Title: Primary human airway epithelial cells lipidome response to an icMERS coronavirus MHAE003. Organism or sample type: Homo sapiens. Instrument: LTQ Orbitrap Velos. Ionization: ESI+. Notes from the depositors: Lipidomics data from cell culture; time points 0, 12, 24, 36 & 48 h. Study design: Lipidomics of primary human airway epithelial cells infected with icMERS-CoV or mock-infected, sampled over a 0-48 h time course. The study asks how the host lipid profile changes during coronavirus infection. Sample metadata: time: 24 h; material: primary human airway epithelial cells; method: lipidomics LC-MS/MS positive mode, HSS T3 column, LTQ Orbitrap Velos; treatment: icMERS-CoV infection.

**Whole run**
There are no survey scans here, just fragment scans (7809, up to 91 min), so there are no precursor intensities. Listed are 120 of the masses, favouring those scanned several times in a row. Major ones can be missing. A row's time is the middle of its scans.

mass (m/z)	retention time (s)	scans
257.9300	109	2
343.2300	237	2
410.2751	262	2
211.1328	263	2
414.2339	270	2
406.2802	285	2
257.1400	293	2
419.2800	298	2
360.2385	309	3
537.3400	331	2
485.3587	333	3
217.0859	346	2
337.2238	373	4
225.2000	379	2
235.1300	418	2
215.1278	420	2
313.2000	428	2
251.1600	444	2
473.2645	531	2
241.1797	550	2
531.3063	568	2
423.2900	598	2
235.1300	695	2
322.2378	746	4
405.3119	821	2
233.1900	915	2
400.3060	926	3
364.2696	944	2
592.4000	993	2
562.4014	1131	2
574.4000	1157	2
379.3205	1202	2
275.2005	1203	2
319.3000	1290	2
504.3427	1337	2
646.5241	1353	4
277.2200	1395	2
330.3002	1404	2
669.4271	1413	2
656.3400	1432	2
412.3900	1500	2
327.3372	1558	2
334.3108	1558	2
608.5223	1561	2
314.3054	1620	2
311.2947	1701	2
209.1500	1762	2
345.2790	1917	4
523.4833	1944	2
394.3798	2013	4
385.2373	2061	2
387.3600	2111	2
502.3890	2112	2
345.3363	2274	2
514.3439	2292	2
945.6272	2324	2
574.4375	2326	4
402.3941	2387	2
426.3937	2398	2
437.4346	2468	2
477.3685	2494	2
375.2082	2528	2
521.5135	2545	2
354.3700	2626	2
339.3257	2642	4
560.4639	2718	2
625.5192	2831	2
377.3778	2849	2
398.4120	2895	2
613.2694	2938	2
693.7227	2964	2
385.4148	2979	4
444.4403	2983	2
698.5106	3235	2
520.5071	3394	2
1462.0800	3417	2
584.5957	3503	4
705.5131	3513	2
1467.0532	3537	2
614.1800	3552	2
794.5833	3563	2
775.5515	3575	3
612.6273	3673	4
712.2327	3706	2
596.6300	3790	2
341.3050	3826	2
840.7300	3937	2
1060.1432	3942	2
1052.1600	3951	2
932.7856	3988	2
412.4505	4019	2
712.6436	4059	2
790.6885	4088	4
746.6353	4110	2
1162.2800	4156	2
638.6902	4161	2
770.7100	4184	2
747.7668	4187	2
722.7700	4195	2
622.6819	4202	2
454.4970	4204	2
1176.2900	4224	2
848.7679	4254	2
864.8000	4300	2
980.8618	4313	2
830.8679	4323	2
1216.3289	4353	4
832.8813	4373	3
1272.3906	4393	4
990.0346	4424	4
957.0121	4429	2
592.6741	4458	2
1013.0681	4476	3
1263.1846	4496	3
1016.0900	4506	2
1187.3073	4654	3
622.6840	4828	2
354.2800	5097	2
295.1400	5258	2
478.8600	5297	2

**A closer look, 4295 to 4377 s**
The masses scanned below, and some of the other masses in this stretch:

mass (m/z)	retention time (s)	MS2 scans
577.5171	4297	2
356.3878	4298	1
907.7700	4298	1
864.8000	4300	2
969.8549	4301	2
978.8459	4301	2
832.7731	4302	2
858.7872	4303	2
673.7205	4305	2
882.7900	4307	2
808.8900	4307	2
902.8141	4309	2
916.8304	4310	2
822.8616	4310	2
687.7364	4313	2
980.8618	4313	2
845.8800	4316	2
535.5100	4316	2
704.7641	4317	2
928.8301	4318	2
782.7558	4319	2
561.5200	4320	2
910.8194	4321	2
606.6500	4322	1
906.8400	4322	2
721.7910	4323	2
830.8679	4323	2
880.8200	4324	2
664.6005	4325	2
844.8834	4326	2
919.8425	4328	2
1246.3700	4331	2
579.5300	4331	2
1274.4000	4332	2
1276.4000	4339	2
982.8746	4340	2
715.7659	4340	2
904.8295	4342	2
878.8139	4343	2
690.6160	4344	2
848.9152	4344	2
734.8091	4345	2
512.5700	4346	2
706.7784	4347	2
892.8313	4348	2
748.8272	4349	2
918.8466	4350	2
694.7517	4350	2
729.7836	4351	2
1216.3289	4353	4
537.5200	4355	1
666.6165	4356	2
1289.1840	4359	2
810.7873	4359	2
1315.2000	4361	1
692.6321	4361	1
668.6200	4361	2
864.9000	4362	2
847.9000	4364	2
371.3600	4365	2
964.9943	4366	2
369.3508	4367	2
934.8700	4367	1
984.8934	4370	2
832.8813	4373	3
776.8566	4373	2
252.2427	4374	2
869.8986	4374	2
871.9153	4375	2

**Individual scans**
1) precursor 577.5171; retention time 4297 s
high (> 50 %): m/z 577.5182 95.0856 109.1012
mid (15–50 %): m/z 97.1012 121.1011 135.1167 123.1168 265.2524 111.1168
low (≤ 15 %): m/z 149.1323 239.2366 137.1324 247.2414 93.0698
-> Ion formula C37H69O4+; adduct and structure open. Class: Glycerolipids.
Peak assignments: 577.5182 C37H69O4+ (precursor); 265.2524 C18H33O+; 247.2414 C18H31+; 239.2366 C16H31O+; 149.1323 C11H17+; 137.1324 C10H17+; 135.1167 C10H15+; 123.1168 C9H15+; 121.1011 C9H13+; 111.1168 C8H15+; 109.1012 C8H13+; 97.1012 C7H13+; 95.0856 C7H11+; 93.0698 C7H9+

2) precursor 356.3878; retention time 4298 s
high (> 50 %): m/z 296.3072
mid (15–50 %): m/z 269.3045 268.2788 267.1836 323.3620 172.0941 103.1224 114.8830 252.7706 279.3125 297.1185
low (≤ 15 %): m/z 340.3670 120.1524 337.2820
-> Best ion formula, uncertain: C23H50NO+. Much of the strong signal is not assigned to this ion.

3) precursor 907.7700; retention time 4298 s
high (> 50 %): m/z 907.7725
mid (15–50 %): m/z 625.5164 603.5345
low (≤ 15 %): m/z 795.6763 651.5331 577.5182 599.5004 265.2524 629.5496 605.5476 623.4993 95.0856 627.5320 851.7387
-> Ion C59H103O6+, likely [M+H]+ of C59H102O6; structure open. Class: Glycerolipids.
Peak assignments: 907.7725 C59H103O6+ (precursor); 651.5331 C43H71O4+; 629.5496 C41H73O4+; 627.5320 C41H71O4+; 625.5164 C41H69O4+; 623.4993 C41H67O4+; 605.5476 C39H73O4+; 603.5345 C39H71O4+; 599.5004 C39H67O4+; 577.5182 C37H69O4+; 265.2524 C18H33O+; 95.0856 C7H11+

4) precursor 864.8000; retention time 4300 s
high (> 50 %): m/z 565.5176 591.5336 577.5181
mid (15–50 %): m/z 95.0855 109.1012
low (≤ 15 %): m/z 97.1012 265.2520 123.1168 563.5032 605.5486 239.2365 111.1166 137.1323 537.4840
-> Level 3: TG 51:1 | C54H102O6 | [M+NH4]+.
Peak assignments: 605.5486 C39H73O4+; 591.5336 C38H71O4+; 577.5181 C37H69O4+; 565.5176 C36H69O4+; 563.5032 C36H67O4+; 265.2520 C18H33O+; 239.2365 C16H31O+; 137.1323 C10H17+; 123.1168 C9H15+; 111.1166 C8H15+; 109.1012 C8H13+; 97.1012 C7H13+; 95.0855 C7H11+

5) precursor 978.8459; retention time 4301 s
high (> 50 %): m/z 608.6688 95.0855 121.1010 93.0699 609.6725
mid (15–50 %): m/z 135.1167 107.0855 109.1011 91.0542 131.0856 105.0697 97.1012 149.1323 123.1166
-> Best ion formula, uncertain: C63H112NO6+. Class: Glycerolipids.
Peak assignments: 608.6688 C41H86NO+; 149.1323 C11H17+; 135.1167 C10H15+; 131.0856 C10H11+; 123.1166 C9H15+; 121.1010 C9H13+; 109.1011 C8H13+; 107.0855 C8H11+; 105.0697 C8H9+; 97.1012 C7H13+; 95.0855 C7H11+; 93.0699 C7H9+; 91.0542 C7H7+

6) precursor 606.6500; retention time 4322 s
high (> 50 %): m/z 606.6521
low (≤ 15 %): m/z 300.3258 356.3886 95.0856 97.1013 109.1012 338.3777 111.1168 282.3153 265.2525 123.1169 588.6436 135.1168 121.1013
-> Formula candidates: C41H84NO+ 0.52. If C41H84NO+: peaks explained: 588.6436 C41H82N+, 356.3886 C23H50NO+, 338.3777 C23H48N+, 300.3258 C19H42NO+, 282.3153 C19H40N+, 265.2525 C18H33O+, 135.1168 C10H15+, 123.1169 C9H15+, 121.1013 C9H13+, 111.1168 C8H15+, 109.1012 C8H13+, 97.1013 C7H13+, 95.0856 C7H11+.

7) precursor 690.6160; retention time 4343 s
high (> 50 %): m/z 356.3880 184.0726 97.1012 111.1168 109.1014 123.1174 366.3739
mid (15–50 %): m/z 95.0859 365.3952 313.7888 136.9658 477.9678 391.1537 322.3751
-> Fragments with one fitting formula: 123.1174 C9H15+, 111.1168 C8H15+, 109.1014 C8H13+, 97.1012 C7H13+, 95.0859 C7H11+.

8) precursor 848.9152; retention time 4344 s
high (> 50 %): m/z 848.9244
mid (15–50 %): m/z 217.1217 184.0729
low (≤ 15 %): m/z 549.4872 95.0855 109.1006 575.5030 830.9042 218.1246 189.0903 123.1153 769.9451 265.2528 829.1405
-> Precursor loses H2O to 830.9042. Fragments with one fitting formula: 109.1006 C8H13+, 95.0855 C7H11+.

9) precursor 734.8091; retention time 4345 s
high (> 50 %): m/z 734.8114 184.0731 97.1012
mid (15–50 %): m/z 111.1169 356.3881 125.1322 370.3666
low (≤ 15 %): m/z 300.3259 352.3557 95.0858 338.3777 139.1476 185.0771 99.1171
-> Fragments with one fitting formula: 139.1476 C10H19+, 125.1322 C9H17+, 111.1169 C8H15+, 97.1012 C7H13+, 95.0858 C7H11+.

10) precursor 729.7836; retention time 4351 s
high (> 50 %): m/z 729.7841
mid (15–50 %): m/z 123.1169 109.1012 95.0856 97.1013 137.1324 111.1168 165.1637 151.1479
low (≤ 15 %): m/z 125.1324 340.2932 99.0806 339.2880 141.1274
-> Formula candidates: C51H101O+ 0.85. Top candidate: [M+H]+ of C51H100O. If C51H101O+: assigned ions: 165.1637 C12H21+, 151.1479 C11H19+, 141.1274 C9H17O+, 137.1324 C10H17+, 125.1324 C9H17+, 123.1169 C9H15+, 111.1168 C8H15+, 109.1012 C8H13+, 99.0806 C6H11O+, 97.1013 C7H13+, 95.0856 C7H11+.

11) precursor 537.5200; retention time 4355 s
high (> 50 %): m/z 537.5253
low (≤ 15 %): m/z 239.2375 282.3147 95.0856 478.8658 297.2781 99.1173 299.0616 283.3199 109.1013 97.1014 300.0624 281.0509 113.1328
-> Fragments with one fitting formula: 113.1328 C8H17+, 109.1013 C8H13+, 99.1173 C7H15+, 97.1014 C7H13+, 95.0856 C7H11+.

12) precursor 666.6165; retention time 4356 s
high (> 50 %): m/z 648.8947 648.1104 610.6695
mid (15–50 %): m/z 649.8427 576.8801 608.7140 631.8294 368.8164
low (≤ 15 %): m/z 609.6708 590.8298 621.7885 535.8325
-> Best ion formula, uncertain: C45H80NO2+. This ion alone may not settle the call.

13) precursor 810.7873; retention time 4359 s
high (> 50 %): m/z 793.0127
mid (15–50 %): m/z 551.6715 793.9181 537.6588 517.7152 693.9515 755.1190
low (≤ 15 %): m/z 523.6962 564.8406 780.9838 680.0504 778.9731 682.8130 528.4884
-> Best ion formula, uncertain: C51H104NO5+. A better scan would help confirm this.

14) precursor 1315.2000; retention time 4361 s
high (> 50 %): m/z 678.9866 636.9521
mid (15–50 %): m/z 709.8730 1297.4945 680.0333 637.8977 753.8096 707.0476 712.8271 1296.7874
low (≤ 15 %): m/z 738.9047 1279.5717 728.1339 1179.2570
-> Best ion formula, uncertain: C90H156NO4+. This ion alone may not settle the call. Much of the strong signal is not assigned to this ion.

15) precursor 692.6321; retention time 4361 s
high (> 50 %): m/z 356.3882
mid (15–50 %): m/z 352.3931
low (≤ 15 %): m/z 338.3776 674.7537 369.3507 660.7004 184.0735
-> Ion formula C47H82NO2+; adduct and structure open. Class: Steroids and steroid derivatives. A better scan would help confirm this.
Peak assignments: 369.3507 C27H45+; 356.3882 C23H50NO+; 352.3931 C24H50N+; 338.3776 C23H48N+

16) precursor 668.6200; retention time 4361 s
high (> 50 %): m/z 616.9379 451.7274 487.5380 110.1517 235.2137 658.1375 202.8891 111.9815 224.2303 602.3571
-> Best ion formula, uncertain: C41H82NO5+. A better scan would help confirm this.

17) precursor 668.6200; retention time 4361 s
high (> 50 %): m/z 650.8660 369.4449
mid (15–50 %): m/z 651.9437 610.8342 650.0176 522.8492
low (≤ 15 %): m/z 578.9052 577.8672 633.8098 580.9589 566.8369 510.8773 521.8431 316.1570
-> Best ion formula, uncertain: C41H82NO5+. A better scan would help confirm this.

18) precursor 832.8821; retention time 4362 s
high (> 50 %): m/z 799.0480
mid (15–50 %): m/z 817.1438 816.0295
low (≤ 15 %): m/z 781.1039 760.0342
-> Best ion formula, uncertain: C56H114NO2+. A better scan would help confirm this. Much of the strong signal is not assigned to this ion.

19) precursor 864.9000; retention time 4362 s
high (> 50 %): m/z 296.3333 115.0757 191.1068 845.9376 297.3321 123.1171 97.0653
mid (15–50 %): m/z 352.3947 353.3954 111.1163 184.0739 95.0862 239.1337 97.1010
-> Fragments with one fitting formula: 123.1171 C9H15+, 115.0757 C6H11O2+, 111.1163 C8H15+, 97.1010 C7H13+, 97.0653 C6H9O+, 95.0862 C7H11+.

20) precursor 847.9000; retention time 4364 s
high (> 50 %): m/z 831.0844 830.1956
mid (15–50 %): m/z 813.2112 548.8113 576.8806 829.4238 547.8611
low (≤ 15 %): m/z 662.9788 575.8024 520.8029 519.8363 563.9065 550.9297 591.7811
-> Best ion formula, uncertain: C57H116NO2+. The selected precursor is its M+1 isotope peak.

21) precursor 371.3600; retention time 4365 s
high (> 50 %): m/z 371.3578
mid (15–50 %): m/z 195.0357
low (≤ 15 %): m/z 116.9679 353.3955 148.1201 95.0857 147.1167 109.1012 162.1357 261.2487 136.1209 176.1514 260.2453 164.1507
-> Fragments with one fitting formula: 147.1167 C11H15+, 109.1012 C8H13+, 95.0857 C7H11+.

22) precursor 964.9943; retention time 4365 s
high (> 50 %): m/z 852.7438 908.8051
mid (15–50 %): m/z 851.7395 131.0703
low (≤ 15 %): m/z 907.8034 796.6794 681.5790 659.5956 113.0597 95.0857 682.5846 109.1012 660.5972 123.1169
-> Fragments with one fitting formula: 109.1012 C8H13+, 95.0857 C7H11+.

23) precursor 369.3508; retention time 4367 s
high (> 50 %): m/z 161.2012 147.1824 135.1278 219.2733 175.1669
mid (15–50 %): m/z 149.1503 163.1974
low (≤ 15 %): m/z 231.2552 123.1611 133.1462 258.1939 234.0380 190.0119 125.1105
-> Ion formula C27H45+; adduct and structure open. A better scan would help confirm this. Much of the strong signal is not assigned to this ion.

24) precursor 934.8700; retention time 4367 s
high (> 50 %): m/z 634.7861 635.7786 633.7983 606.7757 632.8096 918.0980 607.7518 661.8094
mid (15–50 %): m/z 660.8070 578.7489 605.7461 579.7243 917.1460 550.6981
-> Best ion formula, uncertain: C59H114NO6+. The selected precursor is its M+2 isotope peak.

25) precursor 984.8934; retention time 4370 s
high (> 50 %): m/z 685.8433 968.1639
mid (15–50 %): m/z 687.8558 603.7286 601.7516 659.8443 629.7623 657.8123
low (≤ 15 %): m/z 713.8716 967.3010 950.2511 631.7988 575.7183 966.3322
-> Best ion formula, uncertain: C63H118NO6+.

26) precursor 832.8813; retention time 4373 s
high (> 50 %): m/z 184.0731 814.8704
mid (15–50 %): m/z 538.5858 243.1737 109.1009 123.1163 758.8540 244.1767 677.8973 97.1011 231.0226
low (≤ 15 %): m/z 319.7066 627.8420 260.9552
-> Precursor loses H2O to 814.8704. Fragments with one fitting formula: 123.1163 C9H15+, 109.1009 C8H13+, 97.1011 C7H13+.

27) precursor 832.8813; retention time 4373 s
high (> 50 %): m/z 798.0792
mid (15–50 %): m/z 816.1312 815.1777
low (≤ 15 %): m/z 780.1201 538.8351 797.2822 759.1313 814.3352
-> Best ion formula, uncertain: C56H114NO2+. A better scan would help confirm this. Much of the strong signal is not assigned to this ion.

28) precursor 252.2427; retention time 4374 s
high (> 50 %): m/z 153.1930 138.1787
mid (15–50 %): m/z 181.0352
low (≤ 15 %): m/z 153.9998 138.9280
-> Ion formula C15H30N3+; adduct and structure open. A better scan would help confirm this. Much of the strong signal is not assigned to this ion.

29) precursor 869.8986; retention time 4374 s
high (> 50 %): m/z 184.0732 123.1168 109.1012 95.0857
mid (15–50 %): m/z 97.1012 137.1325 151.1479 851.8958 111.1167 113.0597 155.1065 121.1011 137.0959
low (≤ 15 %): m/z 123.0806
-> Fragments with one fitting formula: 151.1479 C11H19+, 137.1325 C10H17+, 123.1168 C9H15+, 121.1011 C9H13+, 111.1167 C8H15+, 109.1012 C8H13+, 97.1012 C7H13+, 95.0857 C7H11+.

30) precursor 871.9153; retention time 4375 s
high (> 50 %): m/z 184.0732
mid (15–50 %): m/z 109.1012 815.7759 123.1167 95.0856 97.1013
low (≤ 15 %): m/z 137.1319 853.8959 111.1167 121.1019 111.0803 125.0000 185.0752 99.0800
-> Fragments with one fitting formula: 137.1319 C10H17+, 123.1167 C9H15+, 121.1019 C9H13+, 111.1167 C8H15+, 109.1012 C8H13+, 97.1013 C7H13+, 95.0856 C7H11+.

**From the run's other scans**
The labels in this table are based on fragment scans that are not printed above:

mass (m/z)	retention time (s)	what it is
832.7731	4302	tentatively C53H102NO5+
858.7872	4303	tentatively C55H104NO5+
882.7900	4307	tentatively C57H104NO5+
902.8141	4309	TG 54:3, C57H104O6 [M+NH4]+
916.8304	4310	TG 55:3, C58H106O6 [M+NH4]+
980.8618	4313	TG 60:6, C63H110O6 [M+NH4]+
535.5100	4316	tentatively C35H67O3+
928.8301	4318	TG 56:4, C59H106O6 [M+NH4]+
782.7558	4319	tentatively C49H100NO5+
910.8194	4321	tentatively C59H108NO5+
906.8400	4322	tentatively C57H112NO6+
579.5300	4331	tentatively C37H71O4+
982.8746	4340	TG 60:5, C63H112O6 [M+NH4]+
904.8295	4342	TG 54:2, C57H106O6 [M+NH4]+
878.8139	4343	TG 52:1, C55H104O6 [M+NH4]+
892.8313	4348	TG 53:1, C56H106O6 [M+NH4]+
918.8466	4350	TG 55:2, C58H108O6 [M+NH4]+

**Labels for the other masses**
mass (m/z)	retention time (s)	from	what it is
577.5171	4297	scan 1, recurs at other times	C37H69O4+ (perhaps background, or a peak's tail)
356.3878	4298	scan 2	tentatively C23H50NO+ (the spectrum may be mixed)
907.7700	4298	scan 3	probably C59H102O6 [M+H]+
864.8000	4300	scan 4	TG 51:1, C54H102O6 [M+NH4]+
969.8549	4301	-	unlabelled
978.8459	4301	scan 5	tentatively C63H112NO6+
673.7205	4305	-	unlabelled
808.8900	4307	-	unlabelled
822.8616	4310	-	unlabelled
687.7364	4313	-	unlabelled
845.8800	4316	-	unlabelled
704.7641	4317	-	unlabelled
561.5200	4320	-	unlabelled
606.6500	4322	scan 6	unlabelled
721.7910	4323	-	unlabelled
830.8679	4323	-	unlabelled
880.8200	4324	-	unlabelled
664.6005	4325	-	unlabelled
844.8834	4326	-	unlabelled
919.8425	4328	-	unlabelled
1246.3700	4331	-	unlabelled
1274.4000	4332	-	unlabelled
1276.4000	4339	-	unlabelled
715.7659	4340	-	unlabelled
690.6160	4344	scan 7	unlabelled
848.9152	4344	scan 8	unlabelled
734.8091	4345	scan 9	unlabelled
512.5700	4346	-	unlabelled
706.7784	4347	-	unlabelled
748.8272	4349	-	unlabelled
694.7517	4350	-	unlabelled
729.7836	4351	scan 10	unlabelled
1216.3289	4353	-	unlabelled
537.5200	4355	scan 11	unlabelled
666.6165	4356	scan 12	tentatively C45H80NO2+
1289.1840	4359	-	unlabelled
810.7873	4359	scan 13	tentatively C51H104NO5+
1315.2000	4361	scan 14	tentatively C90H156NO4+ (the spectrum may be mixed)
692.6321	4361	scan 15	probably C47H82NO2+
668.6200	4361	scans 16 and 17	tentatively C41H82NO5+
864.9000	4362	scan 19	unlabelled
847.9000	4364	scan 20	perhaps an isotope peak of C57H116NO2+
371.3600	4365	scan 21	unlabelled
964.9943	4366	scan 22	unlabelled
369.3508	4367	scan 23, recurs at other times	probably C27H45+ (the spectrum may be mixed) (perhaps background, or a peak's tail)
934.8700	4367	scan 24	perhaps an isotope peak of C59H114NO6+
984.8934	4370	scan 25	tentatively C63H118NO6+
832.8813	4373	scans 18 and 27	tentatively C56H114NO2+ (the spectrum may be mixed)
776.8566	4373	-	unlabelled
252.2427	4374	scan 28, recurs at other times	probably C15H30N3+ (the spectrum may be mixed) (perhaps background, or a peak's tail)
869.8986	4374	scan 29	unlabelled
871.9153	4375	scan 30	unlabelled